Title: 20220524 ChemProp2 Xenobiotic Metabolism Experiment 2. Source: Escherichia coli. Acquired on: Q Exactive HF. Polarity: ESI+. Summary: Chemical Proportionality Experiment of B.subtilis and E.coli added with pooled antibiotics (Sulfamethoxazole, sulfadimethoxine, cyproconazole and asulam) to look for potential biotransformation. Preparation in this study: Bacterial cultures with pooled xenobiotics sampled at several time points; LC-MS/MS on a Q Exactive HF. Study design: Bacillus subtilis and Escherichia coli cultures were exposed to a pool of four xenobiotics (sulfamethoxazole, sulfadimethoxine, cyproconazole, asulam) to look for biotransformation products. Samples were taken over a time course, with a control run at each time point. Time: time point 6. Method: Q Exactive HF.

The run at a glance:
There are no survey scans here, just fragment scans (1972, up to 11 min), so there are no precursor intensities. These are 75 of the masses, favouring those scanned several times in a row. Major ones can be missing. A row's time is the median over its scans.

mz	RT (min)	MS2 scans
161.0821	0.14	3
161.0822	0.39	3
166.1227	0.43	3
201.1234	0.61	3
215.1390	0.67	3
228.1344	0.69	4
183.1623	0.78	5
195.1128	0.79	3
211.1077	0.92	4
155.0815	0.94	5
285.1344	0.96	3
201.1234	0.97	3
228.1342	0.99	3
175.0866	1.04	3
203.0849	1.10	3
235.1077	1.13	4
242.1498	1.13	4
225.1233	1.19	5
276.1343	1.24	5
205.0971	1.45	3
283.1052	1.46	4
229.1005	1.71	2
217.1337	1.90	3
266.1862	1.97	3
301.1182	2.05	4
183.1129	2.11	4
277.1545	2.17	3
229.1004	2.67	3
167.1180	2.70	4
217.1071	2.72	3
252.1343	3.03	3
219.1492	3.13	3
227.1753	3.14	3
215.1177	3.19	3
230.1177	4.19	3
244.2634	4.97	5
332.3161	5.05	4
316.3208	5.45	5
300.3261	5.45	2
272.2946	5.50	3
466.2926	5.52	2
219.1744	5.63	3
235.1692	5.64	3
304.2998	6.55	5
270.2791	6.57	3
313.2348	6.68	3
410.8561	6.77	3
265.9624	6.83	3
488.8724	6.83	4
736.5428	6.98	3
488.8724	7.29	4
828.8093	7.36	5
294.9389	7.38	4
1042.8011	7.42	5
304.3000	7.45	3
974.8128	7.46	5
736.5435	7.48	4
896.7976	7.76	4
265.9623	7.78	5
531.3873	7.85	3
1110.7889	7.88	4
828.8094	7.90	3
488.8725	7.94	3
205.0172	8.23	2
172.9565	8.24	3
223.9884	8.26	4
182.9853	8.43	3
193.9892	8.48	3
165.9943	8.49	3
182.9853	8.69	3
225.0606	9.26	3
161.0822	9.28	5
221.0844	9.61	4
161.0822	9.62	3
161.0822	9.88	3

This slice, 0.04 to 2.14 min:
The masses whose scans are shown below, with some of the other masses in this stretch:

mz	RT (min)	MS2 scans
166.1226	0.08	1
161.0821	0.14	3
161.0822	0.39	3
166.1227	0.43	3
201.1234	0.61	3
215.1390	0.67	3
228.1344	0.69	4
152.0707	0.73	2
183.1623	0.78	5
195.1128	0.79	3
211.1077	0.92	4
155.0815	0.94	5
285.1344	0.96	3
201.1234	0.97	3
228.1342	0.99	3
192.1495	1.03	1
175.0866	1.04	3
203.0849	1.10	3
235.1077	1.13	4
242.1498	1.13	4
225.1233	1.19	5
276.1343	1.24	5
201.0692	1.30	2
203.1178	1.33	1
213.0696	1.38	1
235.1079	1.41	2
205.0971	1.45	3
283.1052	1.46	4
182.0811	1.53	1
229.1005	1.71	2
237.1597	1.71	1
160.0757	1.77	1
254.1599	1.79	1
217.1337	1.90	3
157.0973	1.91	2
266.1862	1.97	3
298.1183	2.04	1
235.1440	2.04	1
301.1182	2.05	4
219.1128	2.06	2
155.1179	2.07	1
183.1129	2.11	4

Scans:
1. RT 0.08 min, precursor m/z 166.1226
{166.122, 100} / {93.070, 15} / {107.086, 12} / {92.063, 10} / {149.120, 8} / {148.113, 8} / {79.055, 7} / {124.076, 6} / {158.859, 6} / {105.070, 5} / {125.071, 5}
Composition C10H16NO+; not identified further. Estimated probability 1.00.
Assigned peaks:
- 166.122 precursor
- 149.120 C10H15N+•
- 148.113 C10H14N+
- 124.076 C7H10NO+
- 107.086 C8H11+
- 105.070 C8H9+
- 93.070 C7H9+
- 92.063 C7H8+•
- 79.055 C6H7+

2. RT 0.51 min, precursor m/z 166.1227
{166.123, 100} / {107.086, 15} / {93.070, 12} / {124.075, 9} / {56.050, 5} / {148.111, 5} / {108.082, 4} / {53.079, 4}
Composition C10H16NO+; not identified further. Estimated probability 1.00.
Assigned peaks:
- 166.123 precursor
- 148.111 C10H14N+
- 124.075 C7H10NO+
- 108.082 C7H10N+
- 107.086 C8H11+
- 93.070 C7H9+
- 56.050 C3H6N+

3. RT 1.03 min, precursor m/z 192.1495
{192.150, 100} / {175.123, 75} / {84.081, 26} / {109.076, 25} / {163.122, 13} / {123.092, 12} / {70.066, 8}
Likely formula C11H17N3 ([M+H]+, ion C11H18N3+). Estimated probability 0.99.
Assigned peaks:
- 192.150 precursor
- 175.123 C11H15N2+
- 163.122 C10H15N2+
- 123.092 C7H11N2+
- 109.076 C6H9N2+
- 84.081 C5H10N+
- 70.066 C4H8N+

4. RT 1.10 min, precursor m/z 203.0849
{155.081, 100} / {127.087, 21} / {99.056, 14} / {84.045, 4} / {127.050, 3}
Composition C8H15N2O2S+; not identified further. Estimated probability 0.99.
Assigned peaks:
- 155.081 C7H11N2O2+
- 127.087 C6H11N2O+
- 99.056 C4H7N2O+

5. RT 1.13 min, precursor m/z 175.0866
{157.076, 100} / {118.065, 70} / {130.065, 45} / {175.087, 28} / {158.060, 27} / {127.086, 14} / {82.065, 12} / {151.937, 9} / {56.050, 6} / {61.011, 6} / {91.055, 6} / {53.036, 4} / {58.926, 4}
Likely formula C10H10N2O ([M+H]+, ion C10H11N2O+). Estimated probability 0.98.
Assigned peaks:
- 175.087 precursor
- 158.060 C10H8NO+
- 157.076 C10H9N2+
- 130.065 C9H8N+
- 118.065 C8H8N+
- 91.055 C7H7+
- 82.065 C5H8N+
- 56.050 C3H6N+
Ranked candidates for C10H10N2O [M+H]+:
- 2-amino-1-(1H-indol-3-yl)ethanone, NCC(=O)c1c[nH]c2ccccc12: 33%
- something else: 67%

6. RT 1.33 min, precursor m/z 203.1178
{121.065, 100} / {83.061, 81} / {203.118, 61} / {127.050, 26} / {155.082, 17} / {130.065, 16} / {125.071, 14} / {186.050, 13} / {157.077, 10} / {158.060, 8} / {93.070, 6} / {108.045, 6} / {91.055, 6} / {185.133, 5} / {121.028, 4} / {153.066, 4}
Composition C12H15N2O+; not identified further. Estimated probability 0.98.
Assigned peaks:
- 203.118 precursor
- 158.060 C10H8NO+
- 157.077 C10H9N2+
- 130.065 C9H8N+
- 125.071 C6H9N2O+
- 121.065 C8H9O+
- 108.045 C6H6NO+
- 93.070 C7H9+
- 91.055 C7H7+
- 83.061 C4H7N2+

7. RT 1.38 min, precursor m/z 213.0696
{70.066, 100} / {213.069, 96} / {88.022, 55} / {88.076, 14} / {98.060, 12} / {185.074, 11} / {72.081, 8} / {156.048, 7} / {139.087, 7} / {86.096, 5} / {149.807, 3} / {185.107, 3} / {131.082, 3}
Likely formula C9H12N2O2S ([M+H]+, ion C9H13N2O2S+). Estimated probability 0.92.
Assigned peaks:
- 213.069 precursor
- 185.074 C8H13N2OS+
- 156.048 C7H10NOS+
- 139.087 C7H11N2O+
- 98.060 C5H8NO+
- 88.076 C4H10NO+
- 88.022 C3H6NS+
- 72.081 C4H10N+
- 70.066 C4H8N+
Ranked candidates:
- 5-thia-1,7-diazatricyclo[7.3.0.03,7]dodecane-2,8-dione, O=C1C2CSCN2C(=O)C2CCCN12 as [M+H]+: 45%
- C=CCC1N=C(O)C2CSCN2C1=O as [M+H]+ (in silico): 4%
- O=C(O)C1CCCN1C(=O)C1CSCN1 as [M+H-H2O]+: 4%
- something else: 47%

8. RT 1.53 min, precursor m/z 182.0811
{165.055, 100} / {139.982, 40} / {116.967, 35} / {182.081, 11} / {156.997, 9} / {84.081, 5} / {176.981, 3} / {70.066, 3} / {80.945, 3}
Composition C9H12NO3+; not identified further. Estimated probability 0.98.
Assigned peaks:
- 182.081 precursor
- 165.055 C9H9O3+
- 84.081 C5H10N+

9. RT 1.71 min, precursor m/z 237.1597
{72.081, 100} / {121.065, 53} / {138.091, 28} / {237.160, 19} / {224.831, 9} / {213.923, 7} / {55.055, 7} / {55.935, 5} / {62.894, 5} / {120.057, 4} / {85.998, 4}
Likely formula C13H20N2O2 ([M+H]+, ion C13H21N2O2+). Estimated probability 1.00. Class: Carboxylic acids and derivatives.
Assigned peaks:
- 237.160 precursor
- 138.091 C8H12NO+
- 121.065 C8H9O+
- 72.081 C4H10N+
- 55.055 C4H7+
Ranked candidates for C13H20N2O2 [M+H]+:
- 2-amino-N-[2-(4-hydroxyphenyl)ethyl]-3-methylbutanamide, CC(C)C(N)C(=O)NCCc1ccc(O)cc1 (in silico): 20%
- something else: 80%

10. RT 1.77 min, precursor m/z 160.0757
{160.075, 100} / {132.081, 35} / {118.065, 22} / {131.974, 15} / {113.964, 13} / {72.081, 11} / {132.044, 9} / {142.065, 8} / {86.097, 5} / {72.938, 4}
Composition C10H10NO+; not identified further. Estimated probability 1.00.
Assigned peaks:
- 160.075 precursor
- 142.065 C10H8N+
- 132.081 C9H10N+
- 132.044 C8H6NO+
- 118.065 C8H8N+
Ranked candidates for C10H9NO [M+H]+:
- Indole-3-acetaldehyde, O=CCc1c[nH]c2ccccc12: 39%
- something else: 61%

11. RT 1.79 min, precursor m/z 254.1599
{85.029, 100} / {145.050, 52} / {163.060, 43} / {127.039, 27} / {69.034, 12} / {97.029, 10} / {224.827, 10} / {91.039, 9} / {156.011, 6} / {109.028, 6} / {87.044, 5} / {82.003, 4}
Likely formula C10H20O6 ([M+NH4]+, ion C10H24NO6+). Estimated probability 0.98.
Assigned peaks:
- 127.039 C6H7O3+
- 109.028 C6H5O2+
- 97.029 C5H5O2+
- 91.039 C3H7O3+
- 87.044 C4H7O2+
- 85.029 C4H5O2+
- 69.034 C4H5O+
Ranked candidates for C10H20O6 [M+NH4]+:
- Butyl-a-glucopyranoside, CCCCOC1OC(CO)C(O)C(O)C1O: 29%
- 2-butan-2-yloxy-6-(hydroxymethyl)oxane-3,4,5-triol, CCC(C)OC1OC(CO)C(O)C(O)C1O: 9%
- 2-(hydroxymethyl)-6-(2-methylpropoxy)oxane-3,4,5-triol, CC(C)COC1OC(CO)C(O)C(O)C1O: 7%
- n-butyl-beta-d-fructopyranoside, CCCCOC1(CO)OCC(O)C(O)C1O: 3%
- something else: 52%

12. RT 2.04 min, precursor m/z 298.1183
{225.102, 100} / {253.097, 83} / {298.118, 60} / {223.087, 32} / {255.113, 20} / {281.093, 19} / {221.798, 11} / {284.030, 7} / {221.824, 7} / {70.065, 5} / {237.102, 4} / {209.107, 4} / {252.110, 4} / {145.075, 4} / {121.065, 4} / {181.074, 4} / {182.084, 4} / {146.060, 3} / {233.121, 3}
Likely formula C16H15N3O3 ([M+H]+, ion C16H16N3O3+). Estimated probability 0.91.
Assigned peaks:
- 298.118 precursor
- 281.093 C16H13N2O3+
- 255.113 C15H15N2O2+
- 253.097 C15H13N2O2+
- 237.102 C15H13N2O+
- 225.102 C14H13N2O+
- 223.087 C14H11N2O+
- 70.065 C4H8N+

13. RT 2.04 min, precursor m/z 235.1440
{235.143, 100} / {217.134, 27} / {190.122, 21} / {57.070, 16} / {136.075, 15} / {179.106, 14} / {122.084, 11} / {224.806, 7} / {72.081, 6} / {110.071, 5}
Composition C13H19N2O2+; not identified further. Estimated probability 0.97.
Assigned peaks:
- 235.143 precursor
- 217.134 C13H17N2O+
- 190.122 C12H16NO+
- 179.106 C11H15O2+
- 136.075 C8H10NO+
- 122.084 C7H10N2+•
- 72.081 C4H10N+
- 57.070 C4H9+

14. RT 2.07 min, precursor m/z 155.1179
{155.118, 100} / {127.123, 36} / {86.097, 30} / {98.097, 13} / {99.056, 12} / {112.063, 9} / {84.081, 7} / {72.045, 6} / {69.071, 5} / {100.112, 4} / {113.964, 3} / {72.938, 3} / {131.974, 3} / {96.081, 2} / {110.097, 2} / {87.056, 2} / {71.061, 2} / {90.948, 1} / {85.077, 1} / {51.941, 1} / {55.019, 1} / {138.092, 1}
Composition C8H15N2O+; not identified further. Estimated probability 1.00.
Assigned peaks:
- 155.118 precursor
- 127.123 C7H15N2+
- 110.097 C7H12N+
- 100.112 C6H14N+
- 99.056 C4H7N2O+
- 98.097 C6H12N+
- 96.081 C6H10N+
- 87.056 C3H7N2O+
- 86.097 C5H12N+
- 84.081 C5H10N+
- 72.045 C3H6NO+
- 71.061 C3H7N2+
- 69.071 C5H9+

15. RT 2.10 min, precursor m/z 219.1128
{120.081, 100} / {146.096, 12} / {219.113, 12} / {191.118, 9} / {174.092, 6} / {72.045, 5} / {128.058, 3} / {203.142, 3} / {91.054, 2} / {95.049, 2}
Composition C12H15N2O2+; not identified further. Estimated probability 1.00. Class: Carboxylic acids and derivatives.
Assigned peaks:
- 219.113 precursor
- 191.118 C11H15N2O+
- 174.092 C11H12NO+
- 146.096 C10H12N+
- 120.081 C8H10N+
- 72.045 C3H6NO+
Ranked candidates for C12H14N2O2 [M+H]+:
- Cyclo(L-Phe-Ala), CC1NC(=O)C(Cc2ccccc2)NC1=O: 46%
- something else: 54%

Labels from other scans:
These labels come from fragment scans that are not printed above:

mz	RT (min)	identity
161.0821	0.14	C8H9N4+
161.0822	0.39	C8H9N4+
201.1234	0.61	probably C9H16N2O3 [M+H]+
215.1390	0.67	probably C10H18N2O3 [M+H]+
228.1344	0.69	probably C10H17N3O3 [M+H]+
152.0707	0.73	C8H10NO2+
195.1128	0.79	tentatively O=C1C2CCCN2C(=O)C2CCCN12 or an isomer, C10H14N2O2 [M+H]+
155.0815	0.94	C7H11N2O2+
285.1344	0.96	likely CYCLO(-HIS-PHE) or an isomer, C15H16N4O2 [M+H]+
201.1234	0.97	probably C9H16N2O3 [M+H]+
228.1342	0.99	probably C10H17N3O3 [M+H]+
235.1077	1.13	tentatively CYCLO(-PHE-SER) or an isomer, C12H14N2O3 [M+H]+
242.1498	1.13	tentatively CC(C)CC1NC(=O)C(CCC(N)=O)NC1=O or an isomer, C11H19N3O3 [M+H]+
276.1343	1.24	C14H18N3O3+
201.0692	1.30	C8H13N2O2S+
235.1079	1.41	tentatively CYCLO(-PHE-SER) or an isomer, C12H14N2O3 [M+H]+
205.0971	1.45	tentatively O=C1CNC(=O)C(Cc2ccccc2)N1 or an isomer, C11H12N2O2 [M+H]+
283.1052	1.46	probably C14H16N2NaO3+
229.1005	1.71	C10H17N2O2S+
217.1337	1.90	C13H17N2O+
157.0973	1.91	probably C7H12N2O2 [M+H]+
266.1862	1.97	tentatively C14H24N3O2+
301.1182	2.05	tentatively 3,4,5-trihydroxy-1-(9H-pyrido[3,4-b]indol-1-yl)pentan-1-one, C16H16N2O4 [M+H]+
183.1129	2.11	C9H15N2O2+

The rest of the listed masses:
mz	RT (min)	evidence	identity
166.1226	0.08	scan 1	C10H16NO+
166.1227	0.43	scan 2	C10H16NO+
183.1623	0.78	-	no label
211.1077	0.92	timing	probably [M+H-NH3]+ of the molecule that gives 228.1342 (C10H17N3O3)
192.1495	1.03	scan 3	probably C11H17N3 [M+H]+
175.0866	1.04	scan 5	probably C10H10N2O [M+H]+
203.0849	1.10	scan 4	C8H15N2O2S+
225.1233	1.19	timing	probably [M+H-NH3]+ of the molecule that gives 242.1498 (tentatively CC(C)CC1NC(=O)C(CCC(N)=O)NC1=O or an isomer)
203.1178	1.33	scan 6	C12H15N2O+
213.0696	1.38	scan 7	probably C9H12N2O2S [M+H]+
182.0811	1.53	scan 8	C9H12NO3+
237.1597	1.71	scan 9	probably C13H20N2O2 [M+H]+
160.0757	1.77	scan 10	C10H10NO+
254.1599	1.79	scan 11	probably C10H20O6 [M+NH4]+
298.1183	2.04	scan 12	probably C16H15N3O3 [M+H]+
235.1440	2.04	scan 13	C13H19N2O2+
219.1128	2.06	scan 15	C12H15N2O2+
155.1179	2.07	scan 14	C8H15N2O+

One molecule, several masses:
- At 0.99 min, 2 masses probably come from one molecule, C10H17N3O3: 228.1342 [M+H]+ and 211.1077 [M+H-NH3]+.
- At 1.13 min, 2 masses probably come from one molecule, tentatively CC(C)CC1NC(=O)C(CCC(N)=O)NC1=O or an isomer (C11H19N3O3): 242.1498 [M+H]+ and 225.1233 [M+H-NH3]+.